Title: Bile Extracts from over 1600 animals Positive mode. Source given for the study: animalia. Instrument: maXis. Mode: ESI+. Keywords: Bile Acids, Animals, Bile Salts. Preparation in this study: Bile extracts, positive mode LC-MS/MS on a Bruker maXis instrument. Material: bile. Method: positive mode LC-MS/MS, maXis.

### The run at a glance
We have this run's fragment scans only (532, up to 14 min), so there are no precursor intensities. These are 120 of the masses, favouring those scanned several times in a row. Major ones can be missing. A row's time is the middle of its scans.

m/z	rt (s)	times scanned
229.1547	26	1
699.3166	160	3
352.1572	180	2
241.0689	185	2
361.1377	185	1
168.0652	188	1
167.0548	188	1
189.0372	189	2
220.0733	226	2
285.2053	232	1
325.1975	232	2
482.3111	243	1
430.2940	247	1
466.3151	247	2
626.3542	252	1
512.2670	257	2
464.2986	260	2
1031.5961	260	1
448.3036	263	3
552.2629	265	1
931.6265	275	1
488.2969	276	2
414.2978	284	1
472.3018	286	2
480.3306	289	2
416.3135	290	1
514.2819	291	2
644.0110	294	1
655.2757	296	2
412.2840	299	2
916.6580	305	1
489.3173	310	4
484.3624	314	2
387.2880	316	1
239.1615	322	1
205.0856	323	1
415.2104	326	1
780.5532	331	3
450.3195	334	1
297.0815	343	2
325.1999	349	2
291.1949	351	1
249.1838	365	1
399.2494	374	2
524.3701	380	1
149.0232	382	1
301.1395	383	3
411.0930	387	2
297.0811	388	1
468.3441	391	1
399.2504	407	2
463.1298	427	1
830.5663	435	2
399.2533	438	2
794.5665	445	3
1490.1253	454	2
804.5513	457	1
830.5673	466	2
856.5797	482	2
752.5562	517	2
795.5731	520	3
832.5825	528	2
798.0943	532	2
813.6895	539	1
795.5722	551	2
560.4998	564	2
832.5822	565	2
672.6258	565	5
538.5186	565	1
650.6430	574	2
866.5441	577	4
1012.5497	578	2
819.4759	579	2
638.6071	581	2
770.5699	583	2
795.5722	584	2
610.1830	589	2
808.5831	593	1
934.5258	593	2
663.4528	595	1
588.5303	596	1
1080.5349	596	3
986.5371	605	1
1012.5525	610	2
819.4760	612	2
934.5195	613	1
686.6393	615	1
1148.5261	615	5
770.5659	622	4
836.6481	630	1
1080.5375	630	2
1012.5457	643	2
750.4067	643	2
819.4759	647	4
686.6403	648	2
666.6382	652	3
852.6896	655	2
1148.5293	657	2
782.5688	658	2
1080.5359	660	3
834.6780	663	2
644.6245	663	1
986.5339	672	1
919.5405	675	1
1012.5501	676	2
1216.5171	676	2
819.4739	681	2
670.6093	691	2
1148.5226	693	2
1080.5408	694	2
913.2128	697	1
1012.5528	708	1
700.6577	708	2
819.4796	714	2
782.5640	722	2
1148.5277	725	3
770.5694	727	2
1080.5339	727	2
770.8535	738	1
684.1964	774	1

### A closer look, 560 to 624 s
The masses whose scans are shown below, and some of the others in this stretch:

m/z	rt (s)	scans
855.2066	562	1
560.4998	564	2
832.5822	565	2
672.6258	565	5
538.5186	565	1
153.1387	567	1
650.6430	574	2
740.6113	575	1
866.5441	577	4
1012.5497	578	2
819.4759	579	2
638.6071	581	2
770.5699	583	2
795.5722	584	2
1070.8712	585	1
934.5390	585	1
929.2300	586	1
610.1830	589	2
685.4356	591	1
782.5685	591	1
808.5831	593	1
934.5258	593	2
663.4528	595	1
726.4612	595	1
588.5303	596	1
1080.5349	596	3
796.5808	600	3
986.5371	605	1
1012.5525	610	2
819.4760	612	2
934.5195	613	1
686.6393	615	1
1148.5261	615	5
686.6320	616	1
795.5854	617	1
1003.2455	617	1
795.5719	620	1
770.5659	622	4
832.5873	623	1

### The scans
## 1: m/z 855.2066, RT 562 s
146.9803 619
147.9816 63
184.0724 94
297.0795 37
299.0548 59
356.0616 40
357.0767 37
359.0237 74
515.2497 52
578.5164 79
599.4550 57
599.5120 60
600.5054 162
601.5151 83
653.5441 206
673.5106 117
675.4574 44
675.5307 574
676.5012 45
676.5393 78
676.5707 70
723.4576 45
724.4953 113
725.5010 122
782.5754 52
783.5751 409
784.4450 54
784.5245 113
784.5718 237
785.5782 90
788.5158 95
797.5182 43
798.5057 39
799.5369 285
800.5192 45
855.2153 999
Best ion formula, uncertain: C42H40NaO18+. This scan alone may not settle the call. Much of the strong signal is not assigned to this ion.

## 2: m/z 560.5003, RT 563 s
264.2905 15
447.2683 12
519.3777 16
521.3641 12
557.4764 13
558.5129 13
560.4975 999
Best ion formula, uncertain: C36H66NO3+. This scan alone may not settle the call.

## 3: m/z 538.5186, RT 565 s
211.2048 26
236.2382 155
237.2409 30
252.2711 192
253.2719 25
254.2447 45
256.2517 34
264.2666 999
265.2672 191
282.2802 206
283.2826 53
The fragments point to ceramide: Cer 18:1;O2/16:0, C34H67NO3, [M+H]+.
Fragment ions: 236.2382: C16H30N+ | 264.2666: C18H34N+ | 282.2802: C18H36NO+

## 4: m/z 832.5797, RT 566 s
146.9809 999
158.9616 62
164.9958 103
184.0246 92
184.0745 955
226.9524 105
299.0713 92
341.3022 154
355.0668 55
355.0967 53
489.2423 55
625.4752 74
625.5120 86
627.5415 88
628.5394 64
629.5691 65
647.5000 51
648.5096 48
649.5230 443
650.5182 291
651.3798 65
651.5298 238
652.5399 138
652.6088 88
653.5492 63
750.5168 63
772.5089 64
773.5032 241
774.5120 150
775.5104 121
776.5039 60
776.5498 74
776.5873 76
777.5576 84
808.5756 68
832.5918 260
Best ion formula, uncertain: C46H84NNaO8P+. Estimated probability 0.61.
Fragment ions: 184.0246: C7H6NO5+ | 341.3022: C21H41O3+ | 773.5032: C43H75NaO8P+ loss of C3H9N | 776.5498: C43H80NNaO7P+ loss of C3H4O

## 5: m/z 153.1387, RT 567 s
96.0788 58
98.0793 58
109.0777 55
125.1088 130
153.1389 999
Best ion formula, uncertain: C9H17N2+. This scan alone may not settle the call.

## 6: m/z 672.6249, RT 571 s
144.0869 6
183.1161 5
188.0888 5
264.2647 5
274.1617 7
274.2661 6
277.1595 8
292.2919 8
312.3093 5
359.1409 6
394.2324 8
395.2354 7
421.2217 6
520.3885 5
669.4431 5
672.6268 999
Ion formula C42H83NNaO3+; adduct and structure open. This ion alone may not settle the call.

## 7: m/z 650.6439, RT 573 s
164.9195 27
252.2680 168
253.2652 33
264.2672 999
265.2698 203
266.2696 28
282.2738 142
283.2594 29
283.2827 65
A weak lead: Cer 42:1;O2, C42H83NO3, [M+H]+. Estimated probability 0.60.
Fragment ions: 252.2680: C17H34N+ | 264.2672: C18H34N+

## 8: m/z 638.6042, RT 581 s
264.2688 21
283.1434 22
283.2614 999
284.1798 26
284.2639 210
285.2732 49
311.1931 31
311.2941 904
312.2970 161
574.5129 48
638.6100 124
Best ion formula, uncertain: C40H80NO4+. Estimated probability 0.85.
Fragment ions: 283.2614: C18H35O2+ | 311.2941: C20H39O2+ | 638.6100: C40H80NO4+ (precursor)

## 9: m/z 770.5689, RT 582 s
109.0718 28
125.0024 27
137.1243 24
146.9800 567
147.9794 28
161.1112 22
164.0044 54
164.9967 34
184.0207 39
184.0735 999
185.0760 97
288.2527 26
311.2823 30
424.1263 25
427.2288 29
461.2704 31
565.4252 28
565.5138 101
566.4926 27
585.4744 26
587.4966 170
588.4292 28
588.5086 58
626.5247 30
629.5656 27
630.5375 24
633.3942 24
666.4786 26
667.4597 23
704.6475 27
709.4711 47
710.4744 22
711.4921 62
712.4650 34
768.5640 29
Best ion formula, uncertain: C43H81NO8P+. This spectrum alone may not be enough to confirm it. Estimated probability 0.61.
Fragment ions: 184.0735: C5H15NO4P+ | 565.5138: C36H69O4+ | 711.4921: C40H72O8P+ loss of C3H9N

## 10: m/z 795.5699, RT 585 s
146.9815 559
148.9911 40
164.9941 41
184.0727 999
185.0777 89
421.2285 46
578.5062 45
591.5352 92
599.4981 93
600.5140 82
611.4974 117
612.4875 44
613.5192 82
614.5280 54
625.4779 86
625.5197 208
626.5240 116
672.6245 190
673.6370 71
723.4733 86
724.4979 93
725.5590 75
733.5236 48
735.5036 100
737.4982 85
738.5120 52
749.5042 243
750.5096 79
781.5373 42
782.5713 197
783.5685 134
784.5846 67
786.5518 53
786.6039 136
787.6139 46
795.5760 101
Best ion formula, uncertain: C45H81NO8P+. The selected precursor is its M+1 isotope peak. Estimated probability 0.51.

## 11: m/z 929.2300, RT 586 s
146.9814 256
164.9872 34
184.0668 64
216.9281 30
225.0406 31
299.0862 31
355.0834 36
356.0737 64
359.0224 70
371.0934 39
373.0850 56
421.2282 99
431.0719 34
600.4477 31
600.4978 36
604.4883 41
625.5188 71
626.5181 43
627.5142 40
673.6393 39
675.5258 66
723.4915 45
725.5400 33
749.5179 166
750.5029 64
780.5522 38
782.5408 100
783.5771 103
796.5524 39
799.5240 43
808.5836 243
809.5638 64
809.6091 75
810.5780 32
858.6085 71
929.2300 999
Reads as siloxane background ion. This scan alone may not settle the call. Estimated probability 0.93.

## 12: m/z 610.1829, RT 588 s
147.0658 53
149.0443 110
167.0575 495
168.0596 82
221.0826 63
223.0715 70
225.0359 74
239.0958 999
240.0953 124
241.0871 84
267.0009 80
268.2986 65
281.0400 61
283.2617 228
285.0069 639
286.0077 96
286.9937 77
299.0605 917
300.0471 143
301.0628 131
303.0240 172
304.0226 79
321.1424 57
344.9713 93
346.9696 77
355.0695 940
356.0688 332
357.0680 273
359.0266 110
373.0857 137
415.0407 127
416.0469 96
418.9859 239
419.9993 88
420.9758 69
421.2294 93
Reads as siloxane background ion. This scan alone may not settle the call. Estimated probability 0.93.

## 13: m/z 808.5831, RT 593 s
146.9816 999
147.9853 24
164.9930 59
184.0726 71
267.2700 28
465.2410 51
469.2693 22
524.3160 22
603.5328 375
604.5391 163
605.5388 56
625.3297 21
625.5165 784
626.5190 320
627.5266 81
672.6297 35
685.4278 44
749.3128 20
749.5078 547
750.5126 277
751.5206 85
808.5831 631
Ion formula C44H84NNaO8P+; adduct and structure open. Estimated probability 0.95.
Fragment ions: 749.5078: C41H75NaO8P+ loss of C3H9N | 751.5206: C41H77NaO8P+ loss of C3H7N | 808.5831: C44H84NNaO8P+ (precursor)

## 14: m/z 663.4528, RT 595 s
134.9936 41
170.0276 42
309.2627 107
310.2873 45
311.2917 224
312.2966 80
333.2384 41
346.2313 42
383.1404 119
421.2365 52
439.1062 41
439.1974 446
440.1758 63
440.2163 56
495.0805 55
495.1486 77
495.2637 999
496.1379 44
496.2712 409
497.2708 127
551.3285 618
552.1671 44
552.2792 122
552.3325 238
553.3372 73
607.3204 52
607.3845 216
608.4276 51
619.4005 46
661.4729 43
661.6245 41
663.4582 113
[M+H]+ of C42H63O4P, probably Tris(2,4-di-tert-butylphenyl)phosphate, CC(C)(C)c1ccc(OP(=O)(Oc2ccc(C(C)(C)C)cc2C(C)(C)C)Oc2ccc(C(C)(C)C)cc2C(C)(C)C)c(C(C)(C)C)c1. Estimated probability 0.80.
Fragment ions: 383.1404: C22H24O4P+ | 495.2637: C30H40O4P+ | 551.3285: C34H48O4P+ | 607.3845: C38H56O4P+ loss of C4H8 | 663.4582: C42H64O4P+ (precursor)
Candidates for C42H63O4P [M+H]+, with the chance of each: Tris(2,4-di-tert-butylphenyl)phosphate, CC(C)(C)c1ccc(OP(=O)(Oc2ccc(C(C)(C)C)cc2C(C)(C)C)Oc2ccc(C(C)(C)C)cc2C(C)(C)C)c(C(C)(C)C)c1: 0.80 | other: 0.20

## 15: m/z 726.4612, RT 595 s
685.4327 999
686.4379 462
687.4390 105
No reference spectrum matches. Formula candidates: C35H68NO14+ 0.15.

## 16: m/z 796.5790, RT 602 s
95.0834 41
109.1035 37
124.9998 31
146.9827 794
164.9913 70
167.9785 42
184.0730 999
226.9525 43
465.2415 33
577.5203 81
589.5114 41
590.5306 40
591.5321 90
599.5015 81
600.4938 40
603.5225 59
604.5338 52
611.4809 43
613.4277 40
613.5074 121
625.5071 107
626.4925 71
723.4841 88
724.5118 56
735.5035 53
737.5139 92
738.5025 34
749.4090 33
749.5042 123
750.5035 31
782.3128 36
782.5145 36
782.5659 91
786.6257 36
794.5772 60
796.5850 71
Ion C45H83NO8P+, likely [M+H]+ of C45H82NO8P; structure open. Estimated probability 0.84.
Fragment ions: 184.0730: C5H15NO4P+ | 591.5321: C38H71O4+ | 599.5015: C39H67O4+ | 611.4809: C36H68O5P+ | 737.5139: C42H74O8P+ loss of C3H9N | 782.5659: C44H81NO8P+ loss of CH2 | 796.5850: C45H83NO8P+ (precursor)

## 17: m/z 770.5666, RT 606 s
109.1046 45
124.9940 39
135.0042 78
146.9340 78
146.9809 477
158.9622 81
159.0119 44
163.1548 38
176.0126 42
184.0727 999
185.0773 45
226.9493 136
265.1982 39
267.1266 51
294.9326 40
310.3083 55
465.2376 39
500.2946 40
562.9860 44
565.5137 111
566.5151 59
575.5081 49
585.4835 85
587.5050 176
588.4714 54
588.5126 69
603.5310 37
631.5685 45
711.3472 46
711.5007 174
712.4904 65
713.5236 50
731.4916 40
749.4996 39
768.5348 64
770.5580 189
Best ion formula, uncertain: C43H81NO8P+.
Fragment ions: 184.0727: C5H15NO4P+ | 310.3083: C20H40NO+ | 565.5137: C36H69O4+ | 566.5151: C35H68NO4+ | 585.4835: C38H65O4+ | 631.5685: C41H75O4+ | 712.4904: C39H71NO8P+ loss of C4H10 | 770.5580: C43H81NO8P+ (precursor)

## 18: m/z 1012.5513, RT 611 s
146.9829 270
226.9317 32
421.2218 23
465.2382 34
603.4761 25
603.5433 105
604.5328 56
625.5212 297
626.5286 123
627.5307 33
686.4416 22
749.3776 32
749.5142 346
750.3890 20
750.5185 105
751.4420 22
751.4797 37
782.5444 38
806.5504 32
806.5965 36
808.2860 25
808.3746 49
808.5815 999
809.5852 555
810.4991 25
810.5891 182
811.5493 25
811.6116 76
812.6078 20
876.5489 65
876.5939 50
Ion C53H84NNaO14P+, likely [M+Na]+ of C53H84NO14P; structure open. This scan alone may not settle the call. Estimated probability 0.79.
Fragment ions: 808.3746: C42H60NNaO11P+ | 811.6116: C50H83O8+ | 876.5939: C51H83NNaO9+
Candidates for C53H84NO14P [M+Na]+, with the chance of each: Ridaforolimus, COC1CC2CCC(C)C(O)(O2)C(=O)C(=O)N2CCCCC2C(=O)OC(C(C)CC2CCC(OP(C)(C)=O)C(OC)C2)CC(=O)C(C)C=C(C)C(O)C(OC)C(=O)C(C)CC(C)C=CC=CC=C1C: 0.34 | COC1CC2CCC(C)C(O)(O2)C(=O)C(=O)N2CCCCC2C(=O)OC(C(C)CC2CCC(OP(C)(C)=O)C(OC)C2)CC(=O)C(C)=CC(C)C(O)C(OC)C(=O)C(C)CC(C)C=CC=CC=C1C: 0.05 | COC1CC2CCC(C)C(O)(O2)C(=O)C(=O)N2CCCCC2C(=O)OC(CCCC2CCC(OP(C)(C)=O)C(OC)C2)CC(=O)C(C)C=C(C)C(O)C(OC)C(=O)C(C)CC(C)C=CC=CC=C1C: 0.04 | COC1CC2CCC(C)C(O)(O2)C(=O)C(=O)N2CCCCC2C(=O)OC(C(C)CCOC2CCC(OP(C)(C)=O)CC2)CC(=O)C(C)C=C(C)C(O)C(OC)C(=O)C(C)CC(C)C=CC=CC=C1C: 0.04 | other: 0.53

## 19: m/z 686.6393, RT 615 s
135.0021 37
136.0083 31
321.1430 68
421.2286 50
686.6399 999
Best ion formula, uncertain: C43H85NNaO3+. This ion alone may not settle the call.

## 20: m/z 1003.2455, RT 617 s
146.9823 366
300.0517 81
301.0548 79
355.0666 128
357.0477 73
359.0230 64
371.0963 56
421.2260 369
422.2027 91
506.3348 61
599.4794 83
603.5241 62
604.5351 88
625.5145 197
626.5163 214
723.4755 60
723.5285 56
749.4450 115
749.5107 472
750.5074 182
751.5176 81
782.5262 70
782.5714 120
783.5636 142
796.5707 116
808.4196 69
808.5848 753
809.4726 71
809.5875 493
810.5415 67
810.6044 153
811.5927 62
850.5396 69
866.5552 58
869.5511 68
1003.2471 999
Reads as siloxane background ion. This scan alone may not settle the call. Estimated probability 0.93.

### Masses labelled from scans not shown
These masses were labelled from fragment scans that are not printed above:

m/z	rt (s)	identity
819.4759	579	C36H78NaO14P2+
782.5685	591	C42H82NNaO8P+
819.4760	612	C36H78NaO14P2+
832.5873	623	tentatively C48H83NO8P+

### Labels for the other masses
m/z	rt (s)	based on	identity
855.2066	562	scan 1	tentatively C42H40NaO18+ (the spectrum may be mixed)
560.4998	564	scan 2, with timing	tentatively C36H66NO3+, though it may just be [M+Na]+ of the molecule that gives 538.5186 (Cer 18:1;O2/16:0)
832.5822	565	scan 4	tentatively C46H84NNaO8P+
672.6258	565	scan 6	probably C42H83NNaO3+
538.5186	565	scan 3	Cer 18:1;O2/16:0, C34H67NO3 [M+H]+
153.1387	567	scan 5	tentatively C9H17N2+
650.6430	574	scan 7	tentatively Cer 42:1;O2, C42H83NO3 [M+H]+
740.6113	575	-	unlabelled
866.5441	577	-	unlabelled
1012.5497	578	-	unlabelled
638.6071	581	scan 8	tentatively C40H80NO4+
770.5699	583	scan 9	tentatively C43H81NO8P+
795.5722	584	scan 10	perhaps an isotope peak of C45H81NO8P+
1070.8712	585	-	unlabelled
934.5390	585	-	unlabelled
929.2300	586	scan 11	probably a siloxane background ion
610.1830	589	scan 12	probably a siloxane background ion
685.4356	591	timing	probably [M+Na]+ of the molecule that gives 663.4528 (likely Tris(2,4-di-tert-butylphenyl)phosphate), usually a lab contaminant
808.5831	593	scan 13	C44H84NNaO8P+
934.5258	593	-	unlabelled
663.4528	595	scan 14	likely Tris(2,4-di-tert-butylphenyl)phosphate, C42H63O4P [M+H]+, usually a lab contaminant
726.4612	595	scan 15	unlabelled
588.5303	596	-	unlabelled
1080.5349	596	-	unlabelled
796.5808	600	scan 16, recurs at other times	probably C45H82NO8P [M+H]+ (perhaps background, or a peak's tail)
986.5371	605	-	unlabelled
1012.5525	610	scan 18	probably C53H84NO14P [M+Na]+
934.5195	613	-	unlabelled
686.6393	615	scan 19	tentatively C43H85NNaO3+
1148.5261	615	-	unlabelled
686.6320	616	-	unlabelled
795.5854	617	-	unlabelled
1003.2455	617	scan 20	probably a siloxane background ion
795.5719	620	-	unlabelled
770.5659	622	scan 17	tentatively C43H81NO8P+

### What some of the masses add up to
- At 595 s, 2 masses probably come from one molecule, likely Tris(2,4-di-tert-butylphenyl)phosphate (C42H63O4P), usually a lab contaminant: 663.4528 [M+H]+ and 685.4356 [M+Na]+.